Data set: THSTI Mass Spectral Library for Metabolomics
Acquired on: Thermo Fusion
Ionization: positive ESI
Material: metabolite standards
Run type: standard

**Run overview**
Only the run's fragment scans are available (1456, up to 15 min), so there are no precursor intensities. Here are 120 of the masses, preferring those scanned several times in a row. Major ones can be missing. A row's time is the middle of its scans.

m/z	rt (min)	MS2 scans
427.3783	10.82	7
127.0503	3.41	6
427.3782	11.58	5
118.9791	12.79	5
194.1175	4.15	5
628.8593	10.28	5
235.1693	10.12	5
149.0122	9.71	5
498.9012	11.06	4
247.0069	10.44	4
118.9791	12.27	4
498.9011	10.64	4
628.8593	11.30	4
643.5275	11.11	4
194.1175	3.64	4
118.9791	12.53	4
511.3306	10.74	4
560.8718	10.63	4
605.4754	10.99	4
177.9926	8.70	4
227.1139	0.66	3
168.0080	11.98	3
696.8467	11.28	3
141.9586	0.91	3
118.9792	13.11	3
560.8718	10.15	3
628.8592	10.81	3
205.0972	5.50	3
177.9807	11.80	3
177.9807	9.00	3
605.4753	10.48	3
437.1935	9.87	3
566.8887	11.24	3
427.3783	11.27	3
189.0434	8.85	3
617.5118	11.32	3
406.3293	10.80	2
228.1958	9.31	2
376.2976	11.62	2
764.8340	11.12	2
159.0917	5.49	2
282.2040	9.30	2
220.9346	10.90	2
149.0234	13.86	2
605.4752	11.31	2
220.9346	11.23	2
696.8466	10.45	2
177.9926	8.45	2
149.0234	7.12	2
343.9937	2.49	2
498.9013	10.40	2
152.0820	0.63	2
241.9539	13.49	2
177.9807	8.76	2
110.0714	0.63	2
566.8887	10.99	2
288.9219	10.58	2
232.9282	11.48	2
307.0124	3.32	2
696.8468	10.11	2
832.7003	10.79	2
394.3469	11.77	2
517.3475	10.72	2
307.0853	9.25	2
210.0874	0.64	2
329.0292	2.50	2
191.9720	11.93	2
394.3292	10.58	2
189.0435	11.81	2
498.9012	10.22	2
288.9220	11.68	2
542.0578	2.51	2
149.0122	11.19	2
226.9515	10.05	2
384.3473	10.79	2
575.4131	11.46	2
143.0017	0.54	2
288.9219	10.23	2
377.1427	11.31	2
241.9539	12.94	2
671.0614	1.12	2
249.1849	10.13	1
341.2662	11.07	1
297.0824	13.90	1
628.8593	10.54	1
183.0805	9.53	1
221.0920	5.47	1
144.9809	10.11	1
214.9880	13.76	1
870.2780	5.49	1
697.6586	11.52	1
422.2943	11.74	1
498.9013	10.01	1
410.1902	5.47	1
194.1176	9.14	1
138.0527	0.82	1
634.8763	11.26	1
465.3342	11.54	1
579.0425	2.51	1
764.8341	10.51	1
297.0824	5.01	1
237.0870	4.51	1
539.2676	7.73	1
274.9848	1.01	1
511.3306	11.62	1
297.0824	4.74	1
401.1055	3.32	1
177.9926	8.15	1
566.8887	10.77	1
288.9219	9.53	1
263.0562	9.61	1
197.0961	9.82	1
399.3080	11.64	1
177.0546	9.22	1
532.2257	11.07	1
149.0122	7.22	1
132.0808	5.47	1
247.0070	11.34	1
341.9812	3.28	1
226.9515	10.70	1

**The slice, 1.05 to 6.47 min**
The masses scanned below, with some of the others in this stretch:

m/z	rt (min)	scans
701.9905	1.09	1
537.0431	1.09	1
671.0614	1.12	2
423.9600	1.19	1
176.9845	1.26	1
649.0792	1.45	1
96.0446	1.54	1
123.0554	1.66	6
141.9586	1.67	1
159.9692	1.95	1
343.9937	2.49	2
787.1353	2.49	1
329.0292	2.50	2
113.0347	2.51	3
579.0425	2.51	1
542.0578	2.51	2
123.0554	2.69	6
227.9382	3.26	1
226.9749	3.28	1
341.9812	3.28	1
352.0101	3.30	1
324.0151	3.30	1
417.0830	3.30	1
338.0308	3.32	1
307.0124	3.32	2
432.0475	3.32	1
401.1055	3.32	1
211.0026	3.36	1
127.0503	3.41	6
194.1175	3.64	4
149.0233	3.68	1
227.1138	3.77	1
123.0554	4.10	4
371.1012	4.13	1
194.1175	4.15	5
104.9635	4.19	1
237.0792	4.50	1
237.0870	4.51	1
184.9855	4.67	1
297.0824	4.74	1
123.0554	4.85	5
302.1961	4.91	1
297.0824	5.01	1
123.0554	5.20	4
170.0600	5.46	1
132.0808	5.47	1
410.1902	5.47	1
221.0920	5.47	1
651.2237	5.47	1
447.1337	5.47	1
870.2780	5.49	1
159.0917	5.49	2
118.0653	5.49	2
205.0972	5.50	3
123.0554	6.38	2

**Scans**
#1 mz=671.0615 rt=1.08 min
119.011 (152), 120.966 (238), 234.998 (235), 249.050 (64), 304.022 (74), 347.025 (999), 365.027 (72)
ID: The ion is C18H26N4NaO18P2+. (p = 0.97). Class: Pyrimidine nucleotides.
Annotated peaks: m/z 119.011 C5H4NaO2+; m/z 234.998 C5H9NaO7P+

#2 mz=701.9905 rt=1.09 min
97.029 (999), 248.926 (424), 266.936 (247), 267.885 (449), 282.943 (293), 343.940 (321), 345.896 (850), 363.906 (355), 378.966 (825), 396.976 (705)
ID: Ion C21H24BrF2KNO16+; neutral C21H24BrF2NO16, RDBE 9; structure open.

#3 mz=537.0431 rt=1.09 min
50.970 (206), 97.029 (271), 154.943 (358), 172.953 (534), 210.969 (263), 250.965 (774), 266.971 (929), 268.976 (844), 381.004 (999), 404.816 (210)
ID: Reads as inorganic or metal-containing ion. (p = 0.65)

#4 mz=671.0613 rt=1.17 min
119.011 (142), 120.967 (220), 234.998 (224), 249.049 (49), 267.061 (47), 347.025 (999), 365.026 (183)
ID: The ion is C18H26N4NaO18P2+. (p = 0.97) Class: Pyrimidine nucleotides.

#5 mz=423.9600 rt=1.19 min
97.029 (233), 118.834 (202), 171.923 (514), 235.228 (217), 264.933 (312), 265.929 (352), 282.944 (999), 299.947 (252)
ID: Reads as inorganic or metal-containing ion. (p = 0.65)

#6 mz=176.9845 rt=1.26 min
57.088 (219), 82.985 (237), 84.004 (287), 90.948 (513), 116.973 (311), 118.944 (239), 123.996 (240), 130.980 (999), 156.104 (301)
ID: Reads as inorganic or metal-containing ion. (p = 0.65)

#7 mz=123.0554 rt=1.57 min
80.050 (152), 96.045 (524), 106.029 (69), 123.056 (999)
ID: Ion C6H7N2O+, likely [M+H]+ of C6H6N2O; structure open. (p = 0.99).
Annotated peaks: m/z 80.050 C5H6N+ (HNCO lost); m/z 96.045 C5H6NO+ (HCN lost); m/z 106.029 C6H4NO+ (NH3 lost); m/z 123.056 precursor
Ranked candidates for C6H6N2O [M+H]+: Nicotinamide, NC(=O)c1cccnc1 0.48; Isonicotinamide, NC(=O)c1ccncc1 0.10; none of these 0.42

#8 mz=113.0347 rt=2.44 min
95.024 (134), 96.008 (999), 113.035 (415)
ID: Ion C4H5N2O2+, likely [M+H]+ of C4H4N2O2; structure open. (p = 0.99).
Annotated peaks: m/z 95.024 C4H3N2O+ (H2O lost); m/z 96.008 C4H2NO2+ (NH3 lost); m/z 113.035 precursor
Ranked candidates for C4H4N2O2 [M+H]+: Uracil, O=c1cc[nH]c(=O)[nH]1 0.48; none of these 0.52

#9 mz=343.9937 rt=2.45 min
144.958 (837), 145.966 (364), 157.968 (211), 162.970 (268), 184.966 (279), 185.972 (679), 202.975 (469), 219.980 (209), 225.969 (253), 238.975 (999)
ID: Reads as inorganic or metal-containing ion. (p = 0.80)

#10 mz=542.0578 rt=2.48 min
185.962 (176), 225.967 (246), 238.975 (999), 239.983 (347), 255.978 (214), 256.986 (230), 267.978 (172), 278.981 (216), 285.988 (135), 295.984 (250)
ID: Reads as inorganic or metal-containing ion. (p = 0.80)

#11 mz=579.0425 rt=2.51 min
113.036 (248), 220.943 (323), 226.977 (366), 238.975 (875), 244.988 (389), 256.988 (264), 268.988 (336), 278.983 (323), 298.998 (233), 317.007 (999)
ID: Reads as inorganic or metal-containing ion. (p = 0.65)

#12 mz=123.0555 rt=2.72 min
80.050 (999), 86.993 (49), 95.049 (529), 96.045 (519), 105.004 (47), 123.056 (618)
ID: The ion is C6H7N2O+. (p = 1.00). Class: Pyridines and derivatives.
Annotated peaks: m/z 80.050 C5H6N+ (HNCO lost); m/z 96.045 C5H6NO+ (HCN lost); m/z 123.056 precursor

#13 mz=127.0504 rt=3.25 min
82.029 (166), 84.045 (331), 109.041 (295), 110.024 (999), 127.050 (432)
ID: Ion C5H7N2O2+, likely [M+H]+ of C5H6N2O2; structure open. (p = 1.00). Class: Diazines.
Annotated peaks: m/z 82.029 C4H4NO+ (CH3NO lost); m/z 84.045 C4H6NO+ (HNCO lost); m/z 109.041 C5H5N2O+ (H2O lost); m/z 110.024 C5H4NO2+ (NH3 lost); m/z 127.050 precursor
Ranked candidates for C5H6N2O2 [M+H]+: Thymine, Cc1cnc(O)nc1O 0.19; 6-methyl-1H-pyrimidine-2,4-dione, Cc1cc(=O)[nH]c(=O)[nH]1 0.07; none of these 0.74

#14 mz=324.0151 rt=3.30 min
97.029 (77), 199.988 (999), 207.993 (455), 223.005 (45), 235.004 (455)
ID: Candidate ion formulas, none certain: C10H12Cl2N3O5+ 0.20. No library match.

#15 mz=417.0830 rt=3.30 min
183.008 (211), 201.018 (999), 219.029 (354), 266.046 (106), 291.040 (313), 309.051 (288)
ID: Candidate ion formulas, none certain: C21H13N4O6+ 0.52. Assuming C21H13N4O6+: assigned product ions: 309.051 C16H9N2O5+, 266.046 C15H8NO4+, 219.029 C11H7O5+. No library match.

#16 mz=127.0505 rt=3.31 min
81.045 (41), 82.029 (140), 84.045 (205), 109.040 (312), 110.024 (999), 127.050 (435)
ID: Ion C5H7N2O2+, likely [M+H]+ of C5H6N2O2; structure open. (p = 1.00). Class: Diazines.
Annotated peaks: m/z 81.045 C4H5N2+ (CH2O2 lost); m/z 82.029 C4H4NO+ (CH3NO lost); m/z 84.045 C4H6NO+ (HNCO lost); m/z 109.040 C5H5N2O+ (H2O lost); m/z 110.024 C5H4NO2+ (NH3 lost); m/z 127.050 precursor
Ranked candidates for C5H6N2O2 [M+H]+: Thymine, Cc1cnc(O)nc1O 0.19; 6-methyl-1H-pyrimidine-2,4-dione, Cc1cc(=O)[nH]c(=O)[nH]1 0.07; none of these 0.74

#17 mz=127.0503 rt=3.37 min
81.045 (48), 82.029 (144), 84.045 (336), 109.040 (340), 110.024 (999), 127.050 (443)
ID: Ion C5H7N2O2+, likely [M+H]+ of C5H6N2O2; structure open. (p = 1.00). Class: Diazines.
Annotated peaks: m/z 81.045 C4H5N2+ (CH2O2 lost); m/z 82.029 C4H4NO+ (CH3NO lost); m/z 84.045 C4H6NO+ (HNCO lost); m/z 109.040 C5H5N2O+ (H2O lost); m/z 110.024 C5H4NO2+ (NH3 lost); m/z 127.050 precursor
Ranked candidates for C5H6N2O2 [M+H]+: Thymine, Cc1cnc(O)nc1O 0.19; 6-methyl-1H-pyrimidine-2,4-dione, Cc1cc(=O)[nH]c(=O)[nH]1 0.07; none of these 0.74

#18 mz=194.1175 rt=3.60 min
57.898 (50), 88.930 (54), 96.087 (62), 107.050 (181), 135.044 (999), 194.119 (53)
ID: The ion is C11H16NO2+. (p = 0.99).
Annotated peaks: m/z 107.050 C7H7O+ (C4H9NO lost); m/z 135.044 C8H7O2+ (C3H9N lost); m/z 194.119 precursor

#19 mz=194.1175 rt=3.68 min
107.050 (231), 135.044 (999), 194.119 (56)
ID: The ion is C11H16NO2+. (p = 0.98).
Annotated peaks: m/z 107.050 C7H7O+ (C4H9NO lost); m/z 135.044 C8H7O2+ (C3H9N lost); m/z 194.119 precursor

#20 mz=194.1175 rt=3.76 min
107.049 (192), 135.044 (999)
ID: The ion is C11H16NO2+. (p = 0.99).
Annotated peaks: m/z 107.049 C7H7O+ (C4H9NO lost); m/z 135.044 C8H7O2+ (C3H9N lost)

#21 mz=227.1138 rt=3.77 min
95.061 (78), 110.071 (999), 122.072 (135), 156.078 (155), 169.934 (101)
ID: Putatively Carnosine (C9H14N4O3, [M+H]+): NCCC(O)=NC(Cc1cnc[nH]1)C(=O)O. Class: Organic acids and derivatives > Peptidomimetics.
Annotated peaks: m/z 95.061 C5H7N2+; m/z 110.071 C5H8N3+ histidine immonium; m/z 122.072 C6H8N3+; m/z 156.078 C6H10N3O2+ (C3H5NO lost)

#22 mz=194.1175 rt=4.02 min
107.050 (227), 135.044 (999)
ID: The ion is C11H16NO2+. (p = 0.99).
Annotated peaks: m/z 107.050 C7H7O+ (C4H9NO lost); m/z 135.044 C8H7O2+ (C3H9N lost)

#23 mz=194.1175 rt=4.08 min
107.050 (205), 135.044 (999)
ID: The ion is C11H16NO2+. (p = 0.99).
Annotated peaks: m/z 107.050 C7H7O+ (C4H9NO lost); m/z 135.044 C8H7O2+ (C3H9N lost)

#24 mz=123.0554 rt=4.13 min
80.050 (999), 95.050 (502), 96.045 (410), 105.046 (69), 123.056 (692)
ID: [M+H]+ of C6H6N2O, probably Nicotinamide, NC(=O)c1cccnc1. (p = 0.80). Class: Pyridines and derivatives.
Annotated peaks: m/z 80.050 C5H6N+ (HNCO lost); m/z 96.045 C5H6NO+ (HCN lost); m/z 105.046 C6H5N2+ (H2O lost); m/z 123.056 precursor
Ranked candidates for C6H6N2O [M+H]+: Nicotinamide, NC(=O)c1cccnc1 0.80; none of these 0.20

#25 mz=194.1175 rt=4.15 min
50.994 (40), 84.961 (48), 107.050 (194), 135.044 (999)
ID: The ion is C11H16NO2+. (p = 0.99).
Annotated peaks: m/z 107.050 C7H7O+ (C4H9NO lost); m/z 135.044 C8H7O2+ (C3H9N lost)

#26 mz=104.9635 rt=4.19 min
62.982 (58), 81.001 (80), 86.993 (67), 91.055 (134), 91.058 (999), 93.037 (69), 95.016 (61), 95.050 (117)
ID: No formula scored well. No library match.

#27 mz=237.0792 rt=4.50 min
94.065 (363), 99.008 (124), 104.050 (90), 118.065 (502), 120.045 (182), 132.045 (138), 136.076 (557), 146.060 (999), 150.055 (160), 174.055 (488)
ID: Candidate ion formulas, none certain: C12H14ClN2O+ 0.65. Top candidate: [M+H]+ of C12H13ClN2O. Assuming C12H14ClN2O+: assigned ions: 146.060 C9H8NO+, 136.076 C8H10NO+, 132.045 C8H6NO+, 120.045 C7H6NO+, 118.065 C8H8N+, 104.050 C7H6N+, 94.065 C6H8N+. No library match.

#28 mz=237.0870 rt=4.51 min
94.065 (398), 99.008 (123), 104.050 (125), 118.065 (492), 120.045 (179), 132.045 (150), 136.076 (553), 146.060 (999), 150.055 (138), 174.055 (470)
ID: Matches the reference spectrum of Formylkynurenine. Formula C11H12N2O4, ion [M+H]+, structure NC(CC(=O)c1ccccc1NC=O)C(=O)O. Class: Organic oxygen compounds / Organooxygen compounds.
Annotated peaks: m/z 94.065 C6H8N+; m/z 99.008 C4H3O3+; m/z 104.050 C7H6N+; m/z 118.065 C8H8N+; m/z 120.045 C7H6NO+ (piece *c1ccccc1NC=O); m/z 132.045 C8H6NO+; m/z 136.076 C8H10NO+; m/z 146.060 C9H8NO+ (C2H5NO3 lost); m/z 150.055 C8H8NO2+ (piece *C(=O)c1ccccc1NC=O); m/z 174.055 C10H8NO2+ (CH5NO2 lost)

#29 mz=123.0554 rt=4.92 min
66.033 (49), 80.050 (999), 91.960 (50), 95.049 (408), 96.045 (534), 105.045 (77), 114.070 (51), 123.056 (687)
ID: [M+H]+ of C6H6N2O, probably Nicotinamide, NC(=O)c1cccnc1. (p = 0.80). Class: Pyridines and derivatives.
Annotated peaks: m/z 80.050 C5H6N+ (HNCO lost); m/z 96.045 C5H6NO+ (HCN lost); m/z 105.045 C6H5N2+ (H2O lost); m/z 123.056 precursor
Ranked candidates for C6H6N2O [M+H]+: Nicotinamide, NC(=O)c1cccnc1 0.80; none of these 0.20

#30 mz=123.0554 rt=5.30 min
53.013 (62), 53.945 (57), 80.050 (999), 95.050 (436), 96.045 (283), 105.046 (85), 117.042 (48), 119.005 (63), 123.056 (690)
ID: [M+H]+ of C6H6N2O, probably Nicotinamide, NC(=O)c1cccnc1. (p = 0.79). Class: Pyridines and derivatives.
Annotated peaks: m/z 53.013 C2HN2+ (C4H6O lost); m/z 80.050 C5H6N+ (HNCO lost); m/z 96.045 C5H6NO+ (HCN lost); m/z 105.046 C6H5N2+ (H2O lost); m/z 123.056 precursor
Ranked candidates for C6H6N2O [M+H]+: Nicotinamide, NC(=O)c1cccnc1 0.79; none of these 0.21

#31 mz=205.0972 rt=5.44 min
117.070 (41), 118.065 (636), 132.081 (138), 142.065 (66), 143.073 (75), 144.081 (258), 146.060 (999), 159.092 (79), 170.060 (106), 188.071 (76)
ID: C11H12N2O2, seen as [M+H]+. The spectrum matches Tryptophan, NC(Cc1c[nH]c2ccccc12)C(=O)O (MSI level 2). (Organoheterocyclic compounds / Indoles and derivatives).
Annotated peaks: m/z 117.070 C9H9+ (C2H4N2O2 lost); m/z 118.065 C8H8N+ (piece *c1c[nH]c2ccccc12); m/z 132.081 C9H10N+ (piece *Cc1c[nH]c2ccccc12); m/z 142.065 C10H8N+ (CH5NO2 lost); m/z 144.081 C10H10N+ (CH3NO2 lost); m/z 146.060 C9H8NO+ (C2H5NO lost); m/z 159.092 C10H11N2+ tryptophan immonium; m/z 170.060 C11H8NO+ (H2O + NH3 lost); m/z 188.071 C11H10NO2+ (NH3 lost)

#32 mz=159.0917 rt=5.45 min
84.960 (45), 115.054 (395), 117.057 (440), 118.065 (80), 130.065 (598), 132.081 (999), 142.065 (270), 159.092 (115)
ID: Ion C10H11N2+, likely [M+H]+ of C10H10N2; structure open. (p = 0.94). Class: Indoles and derivatives.
Annotated peaks: m/z 115.054 C9H7+ (CH4N2 lost); m/z 117.057 C8H7N+•; m/z 118.065 C8H8N+ (C2H3N lost); m/z 130.065 C9H8N+ (CH3N lost); m/z 132.081 C9H10N+ (HCN lost); m/z 142.065 C10H8N+ (NH3 lost); m/z 159.092 precursor
Ranked candidates for C10H10N2 [M+H]+: 1,2,3,4-tetrahydropyrrolo[2,3-b]indole, c1ccc2c3c([nH]c2c1)NCC3 0.26; 3-(aziridin-2-yl)-1H-indole, c1ccc2c(C3CN3)c[nH]c2c1 0.10; 2-(1H-indol-3-yl)ethanimine, N=CCc1c[nH]c2ccccc12 0.06; none of these 0.58

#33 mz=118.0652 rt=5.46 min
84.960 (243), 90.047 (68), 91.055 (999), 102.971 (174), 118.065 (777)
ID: The ion is C8H8N+. (p = 1.00).
Annotated peaks: m/z 91.055 C7H7+ (HCN lost); m/z 118.065 precursor

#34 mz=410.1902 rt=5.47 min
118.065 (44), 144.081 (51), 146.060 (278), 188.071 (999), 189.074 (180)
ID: Candidate ion formulas, none certain: C17H29N3NaO7+ 0.16. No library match.

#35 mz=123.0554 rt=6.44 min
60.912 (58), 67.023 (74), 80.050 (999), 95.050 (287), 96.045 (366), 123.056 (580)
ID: Tentatively Nicotinamide, NC(=O)c1cccnc1 (C6H6N2O, [M+H]+). (p = 0.56). Class: Pyridines and derivatives.
Annotated peaks: m/z 80.050 C5H6N+ (HNCO lost); m/z 96.045 C5H6NO+ (HCN lost); m/z 123.056 precursor
Ranked candidates for C6H6N2O [M+H]+: Nicotinamide, NC(=O)c1cccnc1 0.56; Isonicotinamide, NC(=O)c1ccncc1 0.16; none of these 0.28

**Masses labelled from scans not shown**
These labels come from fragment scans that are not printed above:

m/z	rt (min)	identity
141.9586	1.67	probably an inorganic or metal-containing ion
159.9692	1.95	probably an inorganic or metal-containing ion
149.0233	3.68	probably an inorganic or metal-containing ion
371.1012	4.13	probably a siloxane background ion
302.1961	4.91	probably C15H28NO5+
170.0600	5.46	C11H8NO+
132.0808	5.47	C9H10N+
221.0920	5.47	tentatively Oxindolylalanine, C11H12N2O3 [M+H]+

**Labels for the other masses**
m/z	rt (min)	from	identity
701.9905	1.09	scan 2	C21H24BrF2KNO16+
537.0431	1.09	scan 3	probably an inorganic or metal-containing ion
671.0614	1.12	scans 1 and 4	C18H26N4NaO18P2+
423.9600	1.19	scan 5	probably an inorganic or metal-containing ion
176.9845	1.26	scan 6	probably an inorganic or metal-containing ion
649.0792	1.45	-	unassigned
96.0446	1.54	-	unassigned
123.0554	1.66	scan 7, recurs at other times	probably C6H6N2O [M+H]+ (perhaps background, or a peak's tail)
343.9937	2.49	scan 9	probably an inorganic or metal-containing ion
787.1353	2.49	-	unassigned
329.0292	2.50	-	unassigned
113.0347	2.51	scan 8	probably C4H4N2O2 [M+H]+
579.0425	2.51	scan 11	probably an inorganic or metal-containing ion
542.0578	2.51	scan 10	probably an inorganic or metal-containing ion
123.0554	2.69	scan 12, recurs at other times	C6H7N2O+ (perhaps background, or a peak's tail)
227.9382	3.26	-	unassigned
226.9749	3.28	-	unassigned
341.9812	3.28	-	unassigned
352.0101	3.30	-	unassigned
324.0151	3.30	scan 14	unassigned
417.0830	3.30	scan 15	unassigned
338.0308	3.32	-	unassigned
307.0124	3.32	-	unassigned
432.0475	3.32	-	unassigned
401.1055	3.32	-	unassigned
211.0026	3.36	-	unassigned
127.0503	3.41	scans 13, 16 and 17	probably C5H6N2O2 [M+H]+
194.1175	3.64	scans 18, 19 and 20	C11H16NO2+
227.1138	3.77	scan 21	putatively Carnosine, C9H14N4O3 [M+H]+
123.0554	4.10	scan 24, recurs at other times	likely Nicotinamide, C6H6N2O [M+H]+ (perhaps background, or a peak's tail)
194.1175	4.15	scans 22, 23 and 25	C11H16NO2+
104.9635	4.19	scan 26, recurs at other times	unassigned (perhaps background, or a peak's tail)
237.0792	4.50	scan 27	unassigned
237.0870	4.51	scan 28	putatively Formylkynurenine, C11H12N2O4 [M+H]+
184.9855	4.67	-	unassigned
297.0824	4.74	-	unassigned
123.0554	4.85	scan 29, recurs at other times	likely Nicotinamide, C6H6N2O [M+H]+ (perhaps background, or a peak's tail)
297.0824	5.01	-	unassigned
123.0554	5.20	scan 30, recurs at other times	likely Nicotinamide, C6H6N2O [M+H]+ (perhaps background, or a peak's tail)
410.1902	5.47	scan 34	unassigned
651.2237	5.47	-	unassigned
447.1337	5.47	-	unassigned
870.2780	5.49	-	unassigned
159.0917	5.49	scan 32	probably C10H10N2 [M+H]+
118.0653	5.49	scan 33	C8H8N+
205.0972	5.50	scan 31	putatively Tryptophan, C11H12N2O2 [M+H]+
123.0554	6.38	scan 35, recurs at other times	tentatively Nicotinamide, C6H6N2O [M+H]+ (perhaps background, or a peak's tail)